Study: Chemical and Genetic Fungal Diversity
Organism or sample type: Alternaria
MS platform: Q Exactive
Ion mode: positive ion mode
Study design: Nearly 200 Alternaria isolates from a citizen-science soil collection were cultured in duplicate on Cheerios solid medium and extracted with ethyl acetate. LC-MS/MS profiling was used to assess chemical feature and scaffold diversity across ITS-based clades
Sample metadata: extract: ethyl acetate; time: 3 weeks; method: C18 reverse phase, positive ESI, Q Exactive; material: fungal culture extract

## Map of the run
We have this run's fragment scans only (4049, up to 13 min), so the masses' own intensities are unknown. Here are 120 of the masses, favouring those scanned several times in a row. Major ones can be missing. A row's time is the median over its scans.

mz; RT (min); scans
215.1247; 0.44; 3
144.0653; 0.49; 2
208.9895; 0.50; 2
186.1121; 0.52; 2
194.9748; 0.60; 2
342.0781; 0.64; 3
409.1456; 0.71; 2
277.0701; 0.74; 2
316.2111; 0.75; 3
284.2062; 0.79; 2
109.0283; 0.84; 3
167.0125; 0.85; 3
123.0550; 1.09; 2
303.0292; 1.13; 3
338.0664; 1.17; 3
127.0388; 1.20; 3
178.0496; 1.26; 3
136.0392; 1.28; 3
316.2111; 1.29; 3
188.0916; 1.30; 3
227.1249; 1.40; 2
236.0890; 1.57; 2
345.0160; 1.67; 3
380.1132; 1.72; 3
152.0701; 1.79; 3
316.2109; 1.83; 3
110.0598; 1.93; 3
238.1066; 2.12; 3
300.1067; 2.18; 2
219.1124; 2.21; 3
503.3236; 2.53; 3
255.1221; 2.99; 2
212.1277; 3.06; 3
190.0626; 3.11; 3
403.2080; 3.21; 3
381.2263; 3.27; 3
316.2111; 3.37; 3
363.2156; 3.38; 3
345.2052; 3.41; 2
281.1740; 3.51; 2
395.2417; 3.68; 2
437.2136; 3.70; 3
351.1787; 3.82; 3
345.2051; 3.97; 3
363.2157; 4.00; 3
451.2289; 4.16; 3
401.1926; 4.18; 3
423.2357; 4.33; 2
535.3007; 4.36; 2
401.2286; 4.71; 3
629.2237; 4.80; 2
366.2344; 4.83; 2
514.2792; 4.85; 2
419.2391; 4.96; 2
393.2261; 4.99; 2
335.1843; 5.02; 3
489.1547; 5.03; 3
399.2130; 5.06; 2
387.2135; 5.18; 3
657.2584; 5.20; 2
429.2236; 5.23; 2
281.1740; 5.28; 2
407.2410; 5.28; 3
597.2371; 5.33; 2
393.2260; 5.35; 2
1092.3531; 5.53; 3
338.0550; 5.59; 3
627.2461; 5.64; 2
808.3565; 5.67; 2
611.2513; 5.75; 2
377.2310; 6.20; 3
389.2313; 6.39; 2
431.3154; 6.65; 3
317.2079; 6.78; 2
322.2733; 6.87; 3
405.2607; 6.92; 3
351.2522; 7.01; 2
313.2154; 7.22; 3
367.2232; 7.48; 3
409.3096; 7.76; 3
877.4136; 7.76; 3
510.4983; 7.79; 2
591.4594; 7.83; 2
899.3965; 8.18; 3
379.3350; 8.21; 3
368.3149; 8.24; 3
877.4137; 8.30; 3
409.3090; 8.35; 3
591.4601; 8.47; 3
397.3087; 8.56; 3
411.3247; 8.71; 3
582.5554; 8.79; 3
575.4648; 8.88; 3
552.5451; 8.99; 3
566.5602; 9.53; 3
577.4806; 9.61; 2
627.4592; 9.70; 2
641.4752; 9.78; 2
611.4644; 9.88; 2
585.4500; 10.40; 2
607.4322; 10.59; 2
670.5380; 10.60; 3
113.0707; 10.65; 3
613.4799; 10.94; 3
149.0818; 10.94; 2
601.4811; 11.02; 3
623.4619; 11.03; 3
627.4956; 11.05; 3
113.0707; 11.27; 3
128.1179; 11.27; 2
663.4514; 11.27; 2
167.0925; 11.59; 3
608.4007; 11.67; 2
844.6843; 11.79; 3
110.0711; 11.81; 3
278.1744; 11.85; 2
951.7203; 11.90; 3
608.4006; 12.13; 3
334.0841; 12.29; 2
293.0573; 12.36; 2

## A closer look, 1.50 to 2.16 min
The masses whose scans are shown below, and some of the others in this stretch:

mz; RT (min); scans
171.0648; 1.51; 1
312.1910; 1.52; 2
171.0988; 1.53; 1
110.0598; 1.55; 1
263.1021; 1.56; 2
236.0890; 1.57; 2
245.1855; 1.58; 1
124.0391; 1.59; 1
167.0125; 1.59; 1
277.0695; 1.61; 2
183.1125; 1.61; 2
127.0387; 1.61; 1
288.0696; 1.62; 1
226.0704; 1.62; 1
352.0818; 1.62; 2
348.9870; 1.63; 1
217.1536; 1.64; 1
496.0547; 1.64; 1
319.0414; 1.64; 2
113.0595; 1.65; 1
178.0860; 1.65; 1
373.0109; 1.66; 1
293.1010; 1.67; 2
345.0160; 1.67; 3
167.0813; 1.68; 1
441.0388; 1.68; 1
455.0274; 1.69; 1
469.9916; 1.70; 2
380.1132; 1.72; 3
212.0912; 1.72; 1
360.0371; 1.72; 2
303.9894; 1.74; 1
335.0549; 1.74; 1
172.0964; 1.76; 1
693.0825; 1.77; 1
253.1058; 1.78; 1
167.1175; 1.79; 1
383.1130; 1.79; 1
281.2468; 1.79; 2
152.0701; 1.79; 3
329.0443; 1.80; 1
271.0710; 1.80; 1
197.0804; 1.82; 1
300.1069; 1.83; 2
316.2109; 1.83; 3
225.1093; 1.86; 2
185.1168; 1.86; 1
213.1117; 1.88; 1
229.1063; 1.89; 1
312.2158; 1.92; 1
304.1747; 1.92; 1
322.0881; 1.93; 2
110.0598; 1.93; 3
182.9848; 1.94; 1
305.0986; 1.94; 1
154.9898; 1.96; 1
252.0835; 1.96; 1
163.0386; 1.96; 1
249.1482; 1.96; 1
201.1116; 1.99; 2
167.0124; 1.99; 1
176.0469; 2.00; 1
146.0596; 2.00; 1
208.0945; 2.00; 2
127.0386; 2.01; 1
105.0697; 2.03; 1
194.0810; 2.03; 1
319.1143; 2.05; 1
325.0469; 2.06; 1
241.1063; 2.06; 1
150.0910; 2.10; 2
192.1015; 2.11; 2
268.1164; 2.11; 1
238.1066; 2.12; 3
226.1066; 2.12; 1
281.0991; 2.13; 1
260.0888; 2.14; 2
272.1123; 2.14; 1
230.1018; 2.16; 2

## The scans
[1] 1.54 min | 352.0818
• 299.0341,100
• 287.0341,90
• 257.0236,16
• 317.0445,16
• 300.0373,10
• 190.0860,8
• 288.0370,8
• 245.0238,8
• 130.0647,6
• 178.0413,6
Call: [M+NH4]+ of C13H16Cl2N2O4; best candidate, uncertain: CC(=O)Nc1ccc(C(O)C(CO)NC(=O)C(Cl)Cl)cc1. Class: Benzene and substituted derivatives.
Possible structures for C13H16Cl2N2O4 [M+NH4]+ (probability): CC(=O)Nc1ccc(C(O)C(CO)NC(=O)C(Cl)Cl)cc1: 0.66; CC(=O)Nc1cccc(C(O)C(CO)NC(=O)C(Cl)Cl)c1 (in silico): 0.03; none of these: 0.31

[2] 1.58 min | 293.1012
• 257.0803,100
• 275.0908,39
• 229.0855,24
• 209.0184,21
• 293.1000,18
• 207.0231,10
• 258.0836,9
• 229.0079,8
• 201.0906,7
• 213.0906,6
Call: Formula C15H16O6, ion [M+H]+. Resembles Altenuene (COc1cc(O)c2c(c1)C1=CC(O)C(O)CC1(C)OC2=O) but not peak for peak; possibly an isomer.

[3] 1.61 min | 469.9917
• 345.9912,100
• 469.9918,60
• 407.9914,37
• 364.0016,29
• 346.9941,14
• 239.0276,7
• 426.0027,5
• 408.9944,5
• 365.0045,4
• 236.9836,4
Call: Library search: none. No confident formula.

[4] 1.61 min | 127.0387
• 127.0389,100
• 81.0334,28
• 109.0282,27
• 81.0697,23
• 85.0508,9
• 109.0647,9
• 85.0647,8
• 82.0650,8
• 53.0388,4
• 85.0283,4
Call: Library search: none. No confident formula. Precursor loses H2O to 109.0282, C2H2O to 85.0283, CH2O2 to 81.0334, C2H2O3 to 53.0388. Low-mass fragments fit 109.0282 C6H5O2+, 85.0283 C4H5O2+, 81.0334 C5H5O+, 53.0388 C4H5+.

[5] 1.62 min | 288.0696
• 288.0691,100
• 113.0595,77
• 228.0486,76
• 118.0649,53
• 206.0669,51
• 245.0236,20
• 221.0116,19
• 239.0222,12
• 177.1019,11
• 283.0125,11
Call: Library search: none. No confident formula. Precursor loses C2H4O2 to 228.0486. Low-mass fragments fit 118.0649 C8H8N+, 113.0595 C6H9O2+.

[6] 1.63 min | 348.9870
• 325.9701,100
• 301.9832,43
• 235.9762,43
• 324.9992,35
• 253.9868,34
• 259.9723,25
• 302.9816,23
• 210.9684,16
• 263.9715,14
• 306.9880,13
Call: Likely inorganic or metal-containing ion.

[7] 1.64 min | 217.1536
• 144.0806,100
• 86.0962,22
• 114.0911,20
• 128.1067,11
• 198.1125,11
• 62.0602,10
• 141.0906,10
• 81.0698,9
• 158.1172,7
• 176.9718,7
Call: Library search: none. Ranked ion formulas (unconfirmed): C10H21N2O3+, score 0.33. Low-mass fragments fit 141.0906 C8H13O2+, 128.1067 C7H14NO+, 114.0911 C6H12NO+, 86.0962 C5H12N+, 62.0602 C2H8NO+. Commonly read as 86.0962 (leucine or isoleucine immonium), though other structures fit.

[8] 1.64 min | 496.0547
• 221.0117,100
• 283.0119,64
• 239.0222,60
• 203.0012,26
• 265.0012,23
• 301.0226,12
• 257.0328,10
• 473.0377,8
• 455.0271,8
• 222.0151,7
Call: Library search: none. Ranked ion formulas (unconfirmed): C20H20NO10P2+, score 0.18.

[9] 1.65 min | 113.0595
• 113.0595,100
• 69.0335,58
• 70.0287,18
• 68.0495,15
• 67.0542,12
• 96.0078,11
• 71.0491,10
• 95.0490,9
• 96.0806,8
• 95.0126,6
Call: Fragment formulas: 95.0490 C6H7O+, 71.0491 C4H7O+, 69.0335 C4H5O+, 67.0542 C5H7+. The ion is C6H9O2+.
Possible structures for C6H10O3 [M+H-H2O]+ (probability): (Hydroxyethyl)methacrylate, C=C(C)C(=O)OCCO: 0.14; none of these: 0.86

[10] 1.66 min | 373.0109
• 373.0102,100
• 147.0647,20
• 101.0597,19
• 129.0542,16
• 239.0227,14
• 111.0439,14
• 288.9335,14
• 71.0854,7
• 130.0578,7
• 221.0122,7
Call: Appears at about the same time as scan 1, and together they fit one molecule, C13H16Cl2N2O4, as [M+NH4]+ there and [M+K]+ here. Without that clue: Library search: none. No confident formula. Low-mass fragments fit 147.0647 C6H11O4+, 129.0542 C6H9O3+, 111.0439 C6H7O2+, 101.0597 C5H9O2+, 71.0854 C5H11+.

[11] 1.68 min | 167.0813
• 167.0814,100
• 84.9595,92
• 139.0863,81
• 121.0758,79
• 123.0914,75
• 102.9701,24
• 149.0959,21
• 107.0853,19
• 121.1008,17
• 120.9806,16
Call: C8H11N2O2+; most likely C8H10N2O2 as [M+H]+. No structure assigned.

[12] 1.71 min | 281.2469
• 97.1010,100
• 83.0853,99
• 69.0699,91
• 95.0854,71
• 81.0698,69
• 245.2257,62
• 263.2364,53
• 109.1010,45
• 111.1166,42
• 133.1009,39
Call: The ion is C18H33O2+.

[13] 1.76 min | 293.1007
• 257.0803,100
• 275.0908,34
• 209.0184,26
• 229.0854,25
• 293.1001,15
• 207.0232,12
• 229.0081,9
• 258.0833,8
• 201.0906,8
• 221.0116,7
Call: Tentative: Altenuene (C15H16O6, [M+H]+), COc1cc(O)c2c(c1)C1=CC(O)C(O)CC1(C)OC2=O, or a close isomer.

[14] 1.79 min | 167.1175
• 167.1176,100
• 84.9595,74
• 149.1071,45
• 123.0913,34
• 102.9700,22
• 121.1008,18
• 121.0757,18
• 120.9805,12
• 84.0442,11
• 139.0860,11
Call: Fragments: 149.1071 C9H13N2+, 123.0913 C7H11N2+, 121.0757 C7H9N2+. C9H15N2O+; most likely C9H14N2O as [M+H]+. No structure assigned.

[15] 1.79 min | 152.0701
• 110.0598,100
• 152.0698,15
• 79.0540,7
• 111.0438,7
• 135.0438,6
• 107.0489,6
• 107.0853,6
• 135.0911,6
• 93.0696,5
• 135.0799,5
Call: Assigned ions: 110.0598 C6H8NO+, 79.0540 C6H7+. C8H10NO2+; most likely C8H9NO2 as [M+H]+. No structure assigned.
Possible structures for C8H9NO2 [M+H]+ (probability): Acetaminophen, CC(=O)Nc1ccc(O)cc1: 0.35; 3-Acetamidophenol, CC(=O)Nc1cccc(O)c1: 0.07; none of these: 0.58

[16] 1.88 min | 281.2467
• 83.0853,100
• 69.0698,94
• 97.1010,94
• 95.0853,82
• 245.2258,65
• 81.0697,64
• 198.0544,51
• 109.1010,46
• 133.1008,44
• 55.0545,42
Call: The ion is C18H33O2+. Class: Fatty Acyls.

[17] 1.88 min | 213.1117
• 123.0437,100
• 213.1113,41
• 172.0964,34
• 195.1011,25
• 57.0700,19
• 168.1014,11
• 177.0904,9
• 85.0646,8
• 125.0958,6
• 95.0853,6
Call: C11H17O4+; most likely C11H16O4 as [M+H]+. No structure assigned.

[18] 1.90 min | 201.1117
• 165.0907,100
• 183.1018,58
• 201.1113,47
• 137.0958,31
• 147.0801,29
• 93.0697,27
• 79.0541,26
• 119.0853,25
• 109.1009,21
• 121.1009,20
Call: The ion is C10H17O4+.

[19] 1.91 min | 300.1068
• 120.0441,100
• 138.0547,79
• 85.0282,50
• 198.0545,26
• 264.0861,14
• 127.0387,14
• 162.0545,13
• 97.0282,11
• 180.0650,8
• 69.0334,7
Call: C13H18NO7+; most likely C13H17NO7 as [M+H]+. No structure assigned.
Possible structures for C13H17NO7 [M+H]+ (probability): O=C(O)c1ccccc1NC1OC(CO)C(O)C(O)C1O: 0.36; anthraniloyl-O-glucose, Nc1ccccc1C(=O)OC1OC(CO)C(O)C(O)C1O: 0.05; none of these: 0.59

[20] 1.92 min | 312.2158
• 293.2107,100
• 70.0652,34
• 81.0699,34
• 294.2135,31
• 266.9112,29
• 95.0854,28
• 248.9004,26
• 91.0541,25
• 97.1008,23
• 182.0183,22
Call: Tentative composition C17H30NO4+.

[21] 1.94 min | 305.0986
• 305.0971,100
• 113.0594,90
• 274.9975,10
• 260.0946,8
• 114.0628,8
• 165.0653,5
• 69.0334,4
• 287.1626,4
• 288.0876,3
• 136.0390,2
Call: Tentative composition C14H18NaO6+. Another ion of the same compound would help confirm this.

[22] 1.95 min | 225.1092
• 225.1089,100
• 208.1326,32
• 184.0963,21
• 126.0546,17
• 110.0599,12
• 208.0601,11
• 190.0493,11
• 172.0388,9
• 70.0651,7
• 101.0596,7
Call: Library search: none. No confident formula. Low-mass fragments fit 101.0596 C5H9O2+, 70.0651 C4H8N+. Commonly read as 70.0651 (proline immonium), though other structures fit.

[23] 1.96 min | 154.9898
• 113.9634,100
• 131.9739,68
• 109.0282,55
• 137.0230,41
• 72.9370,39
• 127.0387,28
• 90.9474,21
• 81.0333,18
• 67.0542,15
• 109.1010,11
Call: Probably not a sample metabolite as such: iron adduct ion, FeC4H7N2O+.

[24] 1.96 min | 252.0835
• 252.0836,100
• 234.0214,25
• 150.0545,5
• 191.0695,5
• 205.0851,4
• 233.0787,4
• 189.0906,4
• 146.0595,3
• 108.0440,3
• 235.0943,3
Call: The ion is C10H15NNaO5+. Another ion of the same compound would help confirm this.

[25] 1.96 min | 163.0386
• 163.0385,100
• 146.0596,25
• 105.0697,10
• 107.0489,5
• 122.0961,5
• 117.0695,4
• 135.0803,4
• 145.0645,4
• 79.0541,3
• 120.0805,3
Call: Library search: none. No confident formula. Low-mass fragments fit 107.0489 C7H7O+.

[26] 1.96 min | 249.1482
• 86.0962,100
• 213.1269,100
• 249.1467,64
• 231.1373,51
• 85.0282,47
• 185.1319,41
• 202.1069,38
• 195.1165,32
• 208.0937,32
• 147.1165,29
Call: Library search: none. No confident formula. Precursor loses H2O to 231.1373, 2 H2O to 213.1269, 3 H2O to 195.1165, CH2O2 + H2O to 185.1319. Low-mass fragments fit 147.1165 C11H15+, 86.0962 C5H12N+, 85.0282 C4H5O2+. Commonly read as 86.0962 (leucine or isoleucine immonium), though other structures fit.

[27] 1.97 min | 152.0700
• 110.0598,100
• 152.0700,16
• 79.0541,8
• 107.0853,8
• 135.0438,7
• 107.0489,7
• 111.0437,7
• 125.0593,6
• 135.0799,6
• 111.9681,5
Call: C8H10NO2+; most likely C8H9NO2 as [M+H]+. No structure assigned.
Possible structures for C8H9NO2 [M+H]+ (probability): Acetaminophen, CC(=O)Nc1ccc(O)cc1: 0.26; 3-Acetamidophenol, CC(=O)Nc1cccc(O)c1: 0.04; none of these: 0.70

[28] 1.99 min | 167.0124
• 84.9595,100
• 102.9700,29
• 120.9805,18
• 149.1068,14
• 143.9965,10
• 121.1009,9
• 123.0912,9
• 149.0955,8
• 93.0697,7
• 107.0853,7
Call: Probably not a sample metabolite as such: calcium adduct ion, CaC5H7N2O2+. This scan alone may not settle the call.

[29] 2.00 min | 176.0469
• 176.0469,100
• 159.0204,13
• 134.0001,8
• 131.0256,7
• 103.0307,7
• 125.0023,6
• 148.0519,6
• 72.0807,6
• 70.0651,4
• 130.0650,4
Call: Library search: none. Ranked ion formulas (unconfirmed): C6H11NO3P+, score 0.53; C7H11ClNO2+, score 0.45. Top candidate: [M+H]+ of C6H10NO3P. Precursor loses NH3 to 159.0204, CO to 148.0519, C3H6 to 134.0001, CH3NO to 131.0256. Low-mass fragments fit 72.0807 C4H10N+, 70.0651 C4H8N+. Commonly read as 70.0651 (proline immonium), though other structures fit.

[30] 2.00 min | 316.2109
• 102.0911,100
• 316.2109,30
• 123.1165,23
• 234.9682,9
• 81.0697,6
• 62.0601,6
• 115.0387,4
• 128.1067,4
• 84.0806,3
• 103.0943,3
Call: C16H30NO5+; most likely C16H29NO5 as [M+H]+. No structure assigned.
Possible structures for C16H29NO5 [M+H]+ (probability): COC(=O)CCC(=O)OCCN1C(C)(C)CC(O)CC1(C)C: 0.11; CC1(C)CC(OC(=O)CCCC(=O)O)CC(C)(C)N1CCO (in silico): 0.03; COC(=O)CCC(=O)OC1CC(C)(C)N(CCO)C(C)(C)C1 (in silico): 0.03; none of these: 0.83

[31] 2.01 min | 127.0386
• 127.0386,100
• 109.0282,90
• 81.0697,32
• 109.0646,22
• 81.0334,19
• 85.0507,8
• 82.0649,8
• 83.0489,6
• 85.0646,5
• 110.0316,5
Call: The ion is C6H7O3+.

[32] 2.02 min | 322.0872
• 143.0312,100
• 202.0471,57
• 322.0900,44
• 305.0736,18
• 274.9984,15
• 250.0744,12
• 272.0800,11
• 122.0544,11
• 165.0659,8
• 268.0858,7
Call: C13H17NNaO7+; most likely C13H17NO7 as [M+Na]+. No structure assigned.
Possible structures for C13H17NO7 [M+Na]+ (probability): O=CC(Nc1ccc(C(=O)O)cc1)C(O)C(O)C(O)CO (in silico): 0.11; Nc1ccc(C(=O)OC(C=O)C(O)C(O)C(O)CO)cc1: 0.04; O=C(O)c1ccccc1NC1OC(CO)C(O)C(O)C1O: 0.03; none of these: 0.82

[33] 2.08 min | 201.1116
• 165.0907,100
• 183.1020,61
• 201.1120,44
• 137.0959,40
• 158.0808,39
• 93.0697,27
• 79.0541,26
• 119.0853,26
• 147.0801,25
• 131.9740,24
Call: Fragment formulas: 183.1020 C10H15O3+, 165.0907 C10H13O2+, 137.0959 C9H13O+, 93.0697 C7H9+. C10H17O4+; most likely C10H16O4 as [M+H]+. No structure assigned.

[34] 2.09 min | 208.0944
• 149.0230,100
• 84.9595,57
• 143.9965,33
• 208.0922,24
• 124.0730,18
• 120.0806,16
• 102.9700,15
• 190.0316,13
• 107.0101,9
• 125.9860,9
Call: Tentative composition C9H15NNaO3+. Another ion of the same compound would help confirm this. Much of the strong signal is not assigned to this ion.

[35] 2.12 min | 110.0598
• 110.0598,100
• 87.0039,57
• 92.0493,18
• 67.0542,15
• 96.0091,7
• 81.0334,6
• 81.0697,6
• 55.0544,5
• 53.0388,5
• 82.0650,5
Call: Fragments: 92.0493 C6H6N+, 81.0334 C5H5O+, 67.0542 C5H7+. C6H8NO+; most likely C6H7NO as [M+H]+. No structure assigned.

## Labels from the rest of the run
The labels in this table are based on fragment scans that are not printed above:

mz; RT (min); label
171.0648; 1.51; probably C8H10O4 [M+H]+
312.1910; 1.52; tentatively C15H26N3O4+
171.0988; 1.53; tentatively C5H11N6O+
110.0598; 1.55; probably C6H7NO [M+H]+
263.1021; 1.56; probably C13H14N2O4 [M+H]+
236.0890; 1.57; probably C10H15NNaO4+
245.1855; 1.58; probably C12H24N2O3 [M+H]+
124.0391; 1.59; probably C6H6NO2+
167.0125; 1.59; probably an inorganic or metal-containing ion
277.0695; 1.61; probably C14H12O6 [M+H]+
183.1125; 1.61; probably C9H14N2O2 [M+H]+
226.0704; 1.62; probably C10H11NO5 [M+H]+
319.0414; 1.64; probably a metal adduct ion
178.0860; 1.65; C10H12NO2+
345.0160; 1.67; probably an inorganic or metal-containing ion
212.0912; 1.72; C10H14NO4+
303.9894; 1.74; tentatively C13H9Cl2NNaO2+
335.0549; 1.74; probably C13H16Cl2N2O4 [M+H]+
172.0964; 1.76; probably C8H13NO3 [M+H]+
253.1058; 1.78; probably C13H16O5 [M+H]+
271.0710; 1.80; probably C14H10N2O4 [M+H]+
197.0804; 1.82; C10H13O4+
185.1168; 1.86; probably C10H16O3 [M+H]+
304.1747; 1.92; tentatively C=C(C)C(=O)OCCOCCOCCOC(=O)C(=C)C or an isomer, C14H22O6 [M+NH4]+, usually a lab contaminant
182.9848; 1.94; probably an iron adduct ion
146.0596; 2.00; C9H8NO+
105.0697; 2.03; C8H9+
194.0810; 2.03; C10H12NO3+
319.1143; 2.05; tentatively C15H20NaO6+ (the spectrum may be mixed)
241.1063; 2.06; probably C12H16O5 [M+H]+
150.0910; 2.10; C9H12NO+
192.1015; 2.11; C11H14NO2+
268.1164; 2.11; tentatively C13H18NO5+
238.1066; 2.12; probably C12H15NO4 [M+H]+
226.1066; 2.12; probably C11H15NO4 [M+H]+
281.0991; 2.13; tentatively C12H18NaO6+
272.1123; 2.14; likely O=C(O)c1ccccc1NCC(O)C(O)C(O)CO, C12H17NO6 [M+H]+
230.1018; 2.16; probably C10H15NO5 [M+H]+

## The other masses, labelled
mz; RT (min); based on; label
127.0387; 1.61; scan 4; unassigned
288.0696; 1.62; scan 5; unassigned
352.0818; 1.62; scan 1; tentatively CC(=O)Nc1ccc(C(O)C(CO)NC(=O)C(Cl)Cl)cc1, C13H16Cl2N2O4 [M+NH4]+
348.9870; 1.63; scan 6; probably an inorganic or metal-containing ion
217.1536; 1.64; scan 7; unassigned
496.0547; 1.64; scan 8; unassigned
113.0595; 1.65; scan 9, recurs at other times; C6H9O2+ (perhaps background, or a peak's tail)
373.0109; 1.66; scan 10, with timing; probably [M+K]+ of the molecule that gives 352.0818 (tentatively CC(=O)Nc1ccc(C(O)C(CO)NC(=O)C(Cl)Cl)cc1)
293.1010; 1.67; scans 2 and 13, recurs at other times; tentatively Altenuene or an isomer, C15H16O6 [M+H]+ (perhaps background, or a peak's tail)
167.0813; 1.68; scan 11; probably C8H10N2O2 [M+H]+
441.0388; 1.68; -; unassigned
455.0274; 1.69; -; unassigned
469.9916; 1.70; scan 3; unassigned
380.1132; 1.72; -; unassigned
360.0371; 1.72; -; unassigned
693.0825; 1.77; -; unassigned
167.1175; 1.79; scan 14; probably C9H14N2O [M+H]+
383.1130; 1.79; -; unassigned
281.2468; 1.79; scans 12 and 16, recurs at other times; C18H33O2+ (perhaps background, or a peak's tail)
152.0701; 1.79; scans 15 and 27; probably C8H9NO2 [M+H]+
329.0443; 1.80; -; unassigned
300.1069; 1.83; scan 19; probably C13H17NO7 [M+H]+
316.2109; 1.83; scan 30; probably C16H29NO5 [M+H]+
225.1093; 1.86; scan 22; unassigned
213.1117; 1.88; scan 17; probably C11H16O4 [M+H]+
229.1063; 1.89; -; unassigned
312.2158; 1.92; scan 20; tentatively C17H30NO4+
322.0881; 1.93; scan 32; probably C13H17NO7 [M+Na]+
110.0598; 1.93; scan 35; probably C6H7NO [M+H]+
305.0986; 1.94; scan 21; tentatively C14H18NaO6+
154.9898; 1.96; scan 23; probably an iron adduct ion
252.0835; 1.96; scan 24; probably C10H15NNaO5+
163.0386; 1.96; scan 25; unassigned
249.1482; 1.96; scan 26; unassigned
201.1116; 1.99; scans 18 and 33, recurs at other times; probably C10H16O4 [M+H]+ (perhaps background, or a peak's tail)
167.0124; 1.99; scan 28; probably a calcium adduct ion
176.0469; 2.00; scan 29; unassigned
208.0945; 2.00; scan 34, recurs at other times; tentatively C9H15NNaO3+ (the spectrum may be mixed) (perhaps background, or a peak's tail)
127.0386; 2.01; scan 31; C6H7O3+
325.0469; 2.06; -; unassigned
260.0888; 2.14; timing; probably [M+Na]+ of the molecule that gives 238.1066 (C12H15NO4)

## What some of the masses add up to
- At 1.62 min, 2 masses probably come from one molecule, tentatively CC(=O)Nc1ccc(C(O)C(CO)NC(=O)C(Cl)Cl)cc1 (C13H16Cl2N2O4): 352.0818 [M+NH4]+ and 373.0109 [M+K]+.
- At 2.12 min, 2 masses probably come from one molecule, C12H15NO4: 238.1066 [M+H]+ and 260.0888 [M+Na]+.